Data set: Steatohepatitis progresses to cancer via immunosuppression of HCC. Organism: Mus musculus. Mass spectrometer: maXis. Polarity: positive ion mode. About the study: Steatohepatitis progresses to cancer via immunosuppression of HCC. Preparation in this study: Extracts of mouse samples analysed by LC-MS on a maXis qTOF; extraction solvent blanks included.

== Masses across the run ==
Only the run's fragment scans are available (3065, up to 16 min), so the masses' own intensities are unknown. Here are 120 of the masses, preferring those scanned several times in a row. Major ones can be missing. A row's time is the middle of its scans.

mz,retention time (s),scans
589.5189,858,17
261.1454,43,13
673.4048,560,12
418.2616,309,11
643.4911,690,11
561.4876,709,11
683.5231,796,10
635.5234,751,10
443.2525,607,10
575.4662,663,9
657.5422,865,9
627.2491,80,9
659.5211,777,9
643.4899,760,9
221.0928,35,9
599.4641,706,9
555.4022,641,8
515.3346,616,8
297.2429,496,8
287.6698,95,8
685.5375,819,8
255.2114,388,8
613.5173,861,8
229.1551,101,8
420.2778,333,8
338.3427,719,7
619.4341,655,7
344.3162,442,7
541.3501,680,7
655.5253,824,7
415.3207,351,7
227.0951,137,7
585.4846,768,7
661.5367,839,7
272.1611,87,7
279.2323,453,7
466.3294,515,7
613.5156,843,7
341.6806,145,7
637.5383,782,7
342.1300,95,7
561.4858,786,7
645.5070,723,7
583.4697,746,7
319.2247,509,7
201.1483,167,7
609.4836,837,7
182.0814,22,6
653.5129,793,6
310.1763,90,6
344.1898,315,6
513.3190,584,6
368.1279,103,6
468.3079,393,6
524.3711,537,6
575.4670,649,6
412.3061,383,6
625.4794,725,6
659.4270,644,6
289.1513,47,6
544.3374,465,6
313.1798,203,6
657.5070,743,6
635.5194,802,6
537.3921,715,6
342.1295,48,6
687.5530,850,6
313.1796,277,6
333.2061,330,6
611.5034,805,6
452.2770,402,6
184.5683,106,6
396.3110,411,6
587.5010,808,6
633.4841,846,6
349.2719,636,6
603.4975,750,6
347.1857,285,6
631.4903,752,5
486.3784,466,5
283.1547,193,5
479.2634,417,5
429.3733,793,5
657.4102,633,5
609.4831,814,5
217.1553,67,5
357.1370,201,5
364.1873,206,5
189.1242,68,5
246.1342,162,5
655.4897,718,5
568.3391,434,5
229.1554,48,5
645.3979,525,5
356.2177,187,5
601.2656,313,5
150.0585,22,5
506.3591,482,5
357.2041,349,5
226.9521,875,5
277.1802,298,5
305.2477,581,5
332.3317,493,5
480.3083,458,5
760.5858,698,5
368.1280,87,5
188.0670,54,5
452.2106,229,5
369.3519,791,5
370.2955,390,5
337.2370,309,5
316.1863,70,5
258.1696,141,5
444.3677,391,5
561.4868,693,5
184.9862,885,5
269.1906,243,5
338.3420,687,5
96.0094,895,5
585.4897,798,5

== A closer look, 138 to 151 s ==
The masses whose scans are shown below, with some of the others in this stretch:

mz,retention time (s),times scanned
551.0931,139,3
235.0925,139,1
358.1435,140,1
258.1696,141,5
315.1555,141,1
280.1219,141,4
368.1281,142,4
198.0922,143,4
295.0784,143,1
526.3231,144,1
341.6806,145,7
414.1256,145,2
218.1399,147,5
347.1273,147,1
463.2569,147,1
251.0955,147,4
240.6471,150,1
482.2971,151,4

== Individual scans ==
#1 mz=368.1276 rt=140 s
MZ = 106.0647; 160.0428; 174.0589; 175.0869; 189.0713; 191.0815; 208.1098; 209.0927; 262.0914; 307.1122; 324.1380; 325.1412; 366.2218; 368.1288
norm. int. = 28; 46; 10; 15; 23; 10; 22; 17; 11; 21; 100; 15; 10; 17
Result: Likely formula C16H21N3O5S ([M+H]+, ion C16H22N3O5S+).
Ranked candidates for C16H21N3O5S [M+H]+: 0.51 CC1(C)SC(C(NC(=O)C(N)c2ccccc2)C(=O)O)NC1C(=O)O; 0.49 something else
Peak assignments: 106.0647 C7H8N+; 160.0428 C6H10NO2S+; 174.0589 C7H12NO2S+; 175.0869 C10H11N2O+; 191.0815 C10H11N2O2+; 208.1098 C12H16O3+•; 209.0927 C10H13N2O3+; 307.1122 C15H19N2O3S+; 324.1380 C15H22N3O3S+; 368.1288 precursor

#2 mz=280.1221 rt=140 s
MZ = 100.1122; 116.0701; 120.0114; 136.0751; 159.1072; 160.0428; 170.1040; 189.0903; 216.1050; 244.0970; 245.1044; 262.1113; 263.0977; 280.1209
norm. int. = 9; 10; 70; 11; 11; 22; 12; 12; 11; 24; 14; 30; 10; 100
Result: Likely formula C11H21NO5S ([M+H]+, ion C11H22NO5S+). A better scan would help confirm this.
Ranked candidates for C11H21NO5S [M+H]+: 0.11 CCCCCC(O)C(SCC(N)C(=O)O)C(=O)O (in silico); 0.89 something else
Peak assignments: 100.1122 C6H14N+; 116.0701 C5H10NO2+; 120.0114 C3H6NO2S+; 136.0751 C8H10NO+; 160.0428 C6H10NO2S+; 216.1050 C10H18NO2S+; 262.1113 C11H20NO4S+; 280.1209 precursor

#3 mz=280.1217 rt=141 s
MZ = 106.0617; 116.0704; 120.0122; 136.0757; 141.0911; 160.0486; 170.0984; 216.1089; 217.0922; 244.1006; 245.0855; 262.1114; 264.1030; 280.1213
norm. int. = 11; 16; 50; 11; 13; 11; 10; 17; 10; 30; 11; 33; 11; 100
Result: Likely formula C11H21NO5S ([M+H]+, ion C11H22NO5S+). Likely class: Carboxylic acids and derivatives. A better scan would help confirm this.
Ranked candidates for C11H21NO5S [M+H]+: 0.12 CCCCCC(O)C(SCC(N)C(=O)O)C(=O)O (in silico); 0.88 something else
Peak assignments: 116.0704 C5H10NO2+; 120.0122 C3H6NO2S+; 136.0757 C8H10NO+; 141.0911 C8H13O2+; 244.1006 C11H18NO3S+; 245.0855 C11H17O4S+; 262.1114 C11H20NO4S+; 280.1213 precursor

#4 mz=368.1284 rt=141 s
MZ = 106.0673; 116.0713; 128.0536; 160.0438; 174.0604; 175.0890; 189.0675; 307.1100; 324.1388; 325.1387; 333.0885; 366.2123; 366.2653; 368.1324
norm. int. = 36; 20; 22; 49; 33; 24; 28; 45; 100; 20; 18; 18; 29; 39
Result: The ion is C16H22N3O5S+. A better scan would help confirm this.

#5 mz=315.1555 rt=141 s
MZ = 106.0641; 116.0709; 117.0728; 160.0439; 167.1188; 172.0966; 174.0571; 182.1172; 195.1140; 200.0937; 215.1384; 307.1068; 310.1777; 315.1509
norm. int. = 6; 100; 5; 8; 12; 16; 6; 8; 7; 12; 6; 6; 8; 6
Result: Tentative composition C14H23N2O6+. Likely class: Carboxylic acids and derivatives.
Peak assignments: 116.0709 C5H10NO2+; 167.1188 C9H15N2O+; 172.0966 C8H14NO3+; 182.1172 C10H16NO2+; 195.1140 C10H15N2O2+; 200.0937 C12H12N2O+•; 215.1384 C10H19N2O3+

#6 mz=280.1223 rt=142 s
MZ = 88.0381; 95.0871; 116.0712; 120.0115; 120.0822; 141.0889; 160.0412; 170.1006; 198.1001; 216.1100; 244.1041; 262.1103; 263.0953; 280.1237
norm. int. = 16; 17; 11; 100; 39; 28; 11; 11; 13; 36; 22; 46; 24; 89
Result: Precursor loses NH3 to 263.0953. Fragments with one fitting formula: 116.0712 C5H10NO2+.

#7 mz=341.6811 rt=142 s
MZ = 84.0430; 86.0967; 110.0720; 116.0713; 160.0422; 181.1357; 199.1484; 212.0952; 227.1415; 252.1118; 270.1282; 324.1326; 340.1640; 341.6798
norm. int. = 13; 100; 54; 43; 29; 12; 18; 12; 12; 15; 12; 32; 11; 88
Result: Fragments with one fitting formula: 116.0713 C5H10NO2+, 86.0967 C5H12N+. Possible markers: 86.0967 (leucine or isoleucine immonium).

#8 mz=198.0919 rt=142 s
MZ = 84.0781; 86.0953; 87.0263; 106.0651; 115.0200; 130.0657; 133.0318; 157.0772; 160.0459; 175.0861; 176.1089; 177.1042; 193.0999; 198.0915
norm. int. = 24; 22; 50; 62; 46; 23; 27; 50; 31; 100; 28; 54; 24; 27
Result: Fragments with one fitting formula: 130.0657 C9H8N+, 106.0651 C7H8N+. Possible markers: 130.0657 (indole methylene).

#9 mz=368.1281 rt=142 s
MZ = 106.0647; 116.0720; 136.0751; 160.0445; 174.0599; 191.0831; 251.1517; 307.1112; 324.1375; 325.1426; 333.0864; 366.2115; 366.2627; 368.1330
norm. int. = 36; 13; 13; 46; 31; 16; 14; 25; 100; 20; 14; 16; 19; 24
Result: Likely formula C16H21N3O5S ([M+H]+, ion C16H22N3O5S+).
Ranked candidates for C16H21N3O5S [M+H]+: 0.41 CC1(C)SC(C(NC(=O)C(N)c2ccccc2)C(=O)O)NC1C(=O)O; 0.59 something else
Peak assignments: 106.0647 C7H8N+; 136.0751 C8H10NO+; 251.1517 C14H21NO3+•; 307.1112 C15H19N2O3S+; 324.1375 C15H22N3O3S+

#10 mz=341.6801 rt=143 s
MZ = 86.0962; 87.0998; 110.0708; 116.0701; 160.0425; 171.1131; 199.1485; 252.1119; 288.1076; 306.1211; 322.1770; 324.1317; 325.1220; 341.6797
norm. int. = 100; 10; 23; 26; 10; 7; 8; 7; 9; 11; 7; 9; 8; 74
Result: Fragments with one fitting formula: 116.0701 C5H10NO2+, 110.0708 C5H8N3+, 86.0962 C5H12N+. Possible markers: 110.0708 (histidine immonium), 86.0962 (leucine or isoleucine immonium).

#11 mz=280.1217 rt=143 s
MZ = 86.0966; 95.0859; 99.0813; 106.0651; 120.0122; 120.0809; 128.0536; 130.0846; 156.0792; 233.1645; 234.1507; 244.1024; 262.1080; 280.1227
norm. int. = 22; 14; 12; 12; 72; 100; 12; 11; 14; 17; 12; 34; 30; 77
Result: Likely formula C11H21NO5S ([M+H]+, ion C11H22NO5S+). Likely class: Carboxylic acids and derivatives. A better scan would help confirm this.
Ranked candidates for C11H21NO5S [M+H]+: 0.14 CCCCCC(O)C(SCC(N)C(=O)O)C(=O)O (in silico); 0.86 something else
Peak assignments: 86.0966 C5H12N+; 95.0859 C7H11+; 99.0813 C6H11O+; 106.0651 C7H8N+; 120.0122 C3H6NO2S+; 120.0809 C8H10N+; 128.0536 C6H10NS+; 280.1227 precursor

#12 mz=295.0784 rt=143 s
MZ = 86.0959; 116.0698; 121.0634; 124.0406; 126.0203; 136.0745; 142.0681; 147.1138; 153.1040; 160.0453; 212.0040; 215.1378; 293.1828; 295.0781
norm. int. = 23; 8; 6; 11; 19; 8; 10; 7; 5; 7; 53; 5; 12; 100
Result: Tentative composition C10H19N2O4S2+. This spectrum alone may not be enough to confirm it.
Ranked candidates for C10H18N2O4S2 [M+H]+: 0.21 CCC(C)C1=NC(C(=O)NCCS(=O)(=O)O)CS1; 0.79 something else
Peak assignments: 86.0959 C5H12N+; 116.0698 C5H10NO2+; 142.0681 C7H12NS+; 147.1138 C6H15N2O2+; 212.0040 C5H10NO4S2+; 215.1378 C10H19N2O3+; 295.0781 precursor

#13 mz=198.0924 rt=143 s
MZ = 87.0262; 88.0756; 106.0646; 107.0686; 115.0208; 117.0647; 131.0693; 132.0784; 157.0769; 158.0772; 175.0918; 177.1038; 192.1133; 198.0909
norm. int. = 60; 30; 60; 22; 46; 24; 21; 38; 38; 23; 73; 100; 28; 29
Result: Fragments with one fitting formula: 106.0646 C7H8N+, 88.0756 C4H10NO+.

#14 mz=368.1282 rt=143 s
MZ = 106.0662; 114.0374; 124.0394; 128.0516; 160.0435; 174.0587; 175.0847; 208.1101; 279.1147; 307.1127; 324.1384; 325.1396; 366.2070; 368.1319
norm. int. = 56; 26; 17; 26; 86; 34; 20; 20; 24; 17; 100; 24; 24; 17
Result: Tentatively CC1(C)SC(C(NC(=O)C(N)c2ccccc2)C(=O)O)NC1C(=O)O or a related isomer (C16H21N3O5S, [M+H]+).
Ranked candidates for C16H21N3O5S [M+H]+: 0.41 CC1(C)SC(C(NC(=O)C(N)c2ccccc2)C(=O)O)NC1C(=O)O; 0.59 something else
Peak assignments: 114.0374 C5H8NS+; 124.0394 C6H6NO2+; 160.0435 C6H10NO2S+; 174.0587 C7H12NO2S+; 208.1101 C12H16O3+•; 279.1147 C14H19N2O2S+; 307.1127 C15H19N2O3S+; 324.1384 C15H22N3O3S+; 368.1319 precursor

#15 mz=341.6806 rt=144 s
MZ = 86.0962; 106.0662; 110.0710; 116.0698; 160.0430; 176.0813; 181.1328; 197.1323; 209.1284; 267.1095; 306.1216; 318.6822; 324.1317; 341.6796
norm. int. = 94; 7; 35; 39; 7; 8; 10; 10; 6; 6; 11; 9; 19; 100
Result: Fragments with one fitting formula: 116.0698 C5H10NO2+, 110.0710 C5H8N3+, 86.0962 C5H12N+. Possible markers: 110.0710 (histidine immonium), 86.0962 (leucine or isoleucine immonium).

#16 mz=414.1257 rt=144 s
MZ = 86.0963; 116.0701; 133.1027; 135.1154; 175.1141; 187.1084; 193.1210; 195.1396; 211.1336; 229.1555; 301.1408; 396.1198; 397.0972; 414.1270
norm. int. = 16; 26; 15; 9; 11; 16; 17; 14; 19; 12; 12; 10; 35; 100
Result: Fragments with one fitting formula: 116.0701 C5H10NO2+, 86.0963 C5H12N+. Possible markers: 86.0963 (leucine or isoleucine immonium).

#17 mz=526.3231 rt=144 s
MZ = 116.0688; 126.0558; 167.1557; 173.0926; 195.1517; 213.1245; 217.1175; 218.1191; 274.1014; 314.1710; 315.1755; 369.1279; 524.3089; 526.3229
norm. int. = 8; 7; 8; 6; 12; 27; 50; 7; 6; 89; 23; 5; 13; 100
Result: Tentative composition C25H44N5O7+.
Ranked candidates for C25H43N5O7 [M+H]+: 0.05 CC(C)CC(N)C(=O)NC(C(=O)N1CCCC1C(=O)NC(C(=O)N1CCCC1C(=O)O)C(C)O)C(C)C (in silico); 0.05 CCC(C)C(NC(=O)C(CO)NC(=O)C(N)CC(C)C)C(=O)N1CCCC1C(=O)N1CCCC1C(=O)O; 0.90 something else
Peak assignments: 126.0558 C6H8NO2+; 173.0926 C7H13N2O3+; 213.1245 C10H17N2O3+; 217.1175 C9H17N2O4+; 314.1710 C14H24N3O5+; 526.3229 precursor

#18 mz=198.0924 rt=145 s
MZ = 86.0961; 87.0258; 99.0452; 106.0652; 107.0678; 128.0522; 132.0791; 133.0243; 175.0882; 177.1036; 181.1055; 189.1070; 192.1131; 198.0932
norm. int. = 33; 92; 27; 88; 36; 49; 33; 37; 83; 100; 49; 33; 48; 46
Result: Fragments with one fitting formula: 106.0652 C7H8N+, 86.0961 C5H12N+. Possible markers: 86.0961 (leucine or isoleucine immonium).

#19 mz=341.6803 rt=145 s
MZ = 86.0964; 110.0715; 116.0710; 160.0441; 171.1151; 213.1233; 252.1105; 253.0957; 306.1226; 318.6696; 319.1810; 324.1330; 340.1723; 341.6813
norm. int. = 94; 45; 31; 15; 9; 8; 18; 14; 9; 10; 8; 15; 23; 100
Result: Fragments with one fitting formula: 116.0710 C5H10NO2+, 86.0964 C5H12N+. Possible markers: 86.0964 (leucine or isoleucine immonium).

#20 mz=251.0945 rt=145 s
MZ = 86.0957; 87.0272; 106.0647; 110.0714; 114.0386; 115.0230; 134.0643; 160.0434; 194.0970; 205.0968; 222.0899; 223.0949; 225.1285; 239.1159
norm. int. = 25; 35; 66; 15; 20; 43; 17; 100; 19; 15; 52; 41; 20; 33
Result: Fragments with one fitting formula: 106.0647 C7H8N+, 86.0957 C5H12N+.

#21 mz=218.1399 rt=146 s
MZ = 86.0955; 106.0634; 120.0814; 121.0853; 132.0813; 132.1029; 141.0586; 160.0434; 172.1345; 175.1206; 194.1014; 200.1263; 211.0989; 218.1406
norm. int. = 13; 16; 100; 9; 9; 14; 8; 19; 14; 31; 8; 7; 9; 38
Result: Precursor loses CH2O2 to 172.1345. Fragments with one fitting formula: 132.1029 C6H14NO2+, 86.0955 C5H12N+.

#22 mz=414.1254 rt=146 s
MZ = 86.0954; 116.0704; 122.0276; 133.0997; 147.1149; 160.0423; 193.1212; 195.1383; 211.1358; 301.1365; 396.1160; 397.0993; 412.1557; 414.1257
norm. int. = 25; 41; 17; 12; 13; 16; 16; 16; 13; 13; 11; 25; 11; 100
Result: Precursor loses NH3 to 397.0993, H2O to 396.1160. Fragments with one fitting formula: 116.0704 C5H10NO2+.

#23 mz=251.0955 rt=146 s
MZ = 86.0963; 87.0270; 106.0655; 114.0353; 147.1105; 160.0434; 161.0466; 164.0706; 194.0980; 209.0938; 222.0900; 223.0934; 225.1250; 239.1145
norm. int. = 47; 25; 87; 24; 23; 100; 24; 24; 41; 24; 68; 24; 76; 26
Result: Fragments with one fitting formula: 106.0655 C7H8N+, 86.0963 C5H12N+. Possible markers: 86.0963 (leucine or isoleucine immonium).

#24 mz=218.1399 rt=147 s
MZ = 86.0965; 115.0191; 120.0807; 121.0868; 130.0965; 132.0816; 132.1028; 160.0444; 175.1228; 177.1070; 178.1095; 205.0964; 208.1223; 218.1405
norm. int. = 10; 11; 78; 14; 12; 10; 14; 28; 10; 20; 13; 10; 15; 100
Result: Fragments with one fitting formula: 132.1028 C6H14NO2+, 86.0965 C5H12N+.

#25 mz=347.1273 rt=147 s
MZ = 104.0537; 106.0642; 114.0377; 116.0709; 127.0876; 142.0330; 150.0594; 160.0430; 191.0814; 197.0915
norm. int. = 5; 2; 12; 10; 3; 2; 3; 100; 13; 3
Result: Candidate ion formulas, none certain: C14H23N2O6S+ 0.18. Fragments with one fitting formula: 116.0709 C5H10NO2+.

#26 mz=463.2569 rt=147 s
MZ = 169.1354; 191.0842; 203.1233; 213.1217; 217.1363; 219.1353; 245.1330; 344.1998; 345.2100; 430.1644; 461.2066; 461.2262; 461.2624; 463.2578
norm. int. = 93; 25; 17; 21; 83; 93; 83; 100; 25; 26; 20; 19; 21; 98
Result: Likely formula C20H38N4O6S ([M+H]+, ion C20H39N4O6S+). A better scan would help confirm this.
Peak assignments: 191.0842 C7H15N2O2S+; 217.1363 C10H21N2OS+; 219.1353 C9H19N2O4+; 344.1998 C16H30N3O3S+; 463.2578 precursor

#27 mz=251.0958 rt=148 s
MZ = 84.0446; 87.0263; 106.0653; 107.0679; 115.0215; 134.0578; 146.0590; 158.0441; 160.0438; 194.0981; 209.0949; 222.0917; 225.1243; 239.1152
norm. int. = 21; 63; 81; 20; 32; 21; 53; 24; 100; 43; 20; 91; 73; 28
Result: Fragments with one fitting formula: 106.0653 C7H8N+, 84.0446 C4H6NO+. Possible markers: 84.0446 (glutamate or glutamine fragment).

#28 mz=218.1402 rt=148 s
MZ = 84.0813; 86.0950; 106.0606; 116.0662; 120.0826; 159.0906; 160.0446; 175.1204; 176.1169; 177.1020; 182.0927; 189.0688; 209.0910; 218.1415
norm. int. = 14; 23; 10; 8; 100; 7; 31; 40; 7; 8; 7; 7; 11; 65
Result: Fragments with one fitting formula: 84.0813 C5H10N+.

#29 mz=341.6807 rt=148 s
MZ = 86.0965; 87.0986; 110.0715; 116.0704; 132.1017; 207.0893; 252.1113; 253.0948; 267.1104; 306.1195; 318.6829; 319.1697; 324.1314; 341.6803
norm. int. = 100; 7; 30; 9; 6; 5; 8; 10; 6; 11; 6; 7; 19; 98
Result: Fragments with one fitting formula: 116.0704 C5H10NO2+, 86.0965 C5H12N+. Possible markers: 86.0965 (leucine or isoleucine immonium).

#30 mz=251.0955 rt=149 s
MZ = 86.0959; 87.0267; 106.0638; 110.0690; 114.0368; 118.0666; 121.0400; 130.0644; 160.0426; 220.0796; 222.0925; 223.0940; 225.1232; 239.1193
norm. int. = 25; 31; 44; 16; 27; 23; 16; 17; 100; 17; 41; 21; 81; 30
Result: Fragments with one fitting formula: 130.0644 C9H8N+, 86.0959 C5H12N+. Possible markers: 130.0644 (indole methylene), 86.0959 (leucine or isoleucine immonium).

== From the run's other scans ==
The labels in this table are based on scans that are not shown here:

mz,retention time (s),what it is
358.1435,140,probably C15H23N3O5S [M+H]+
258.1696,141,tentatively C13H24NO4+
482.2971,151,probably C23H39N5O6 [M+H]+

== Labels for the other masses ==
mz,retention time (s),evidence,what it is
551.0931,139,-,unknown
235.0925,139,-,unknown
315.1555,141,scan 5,tentatively C14H23N2O6+
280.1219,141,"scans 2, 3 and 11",probably C11H21NO5S [M+H]+
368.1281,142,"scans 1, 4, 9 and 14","tentatively CC1(C)SC(C(NC(=O)C(N)c2ccccc2)C(=O)O)NC1C(=O)O or an isomer, C16H21N3O5S [M+H]+"
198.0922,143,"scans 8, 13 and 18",unknown
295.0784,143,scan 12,tentatively C10H19N2O4S2+
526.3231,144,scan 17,tentatively C25H44N5O7+
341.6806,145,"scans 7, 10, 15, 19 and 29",unknown
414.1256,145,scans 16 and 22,unknown
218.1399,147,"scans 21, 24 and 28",unknown
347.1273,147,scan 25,unknown
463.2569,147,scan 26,probably C20H38N4O6S [M+H]+
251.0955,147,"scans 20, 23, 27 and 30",unknown
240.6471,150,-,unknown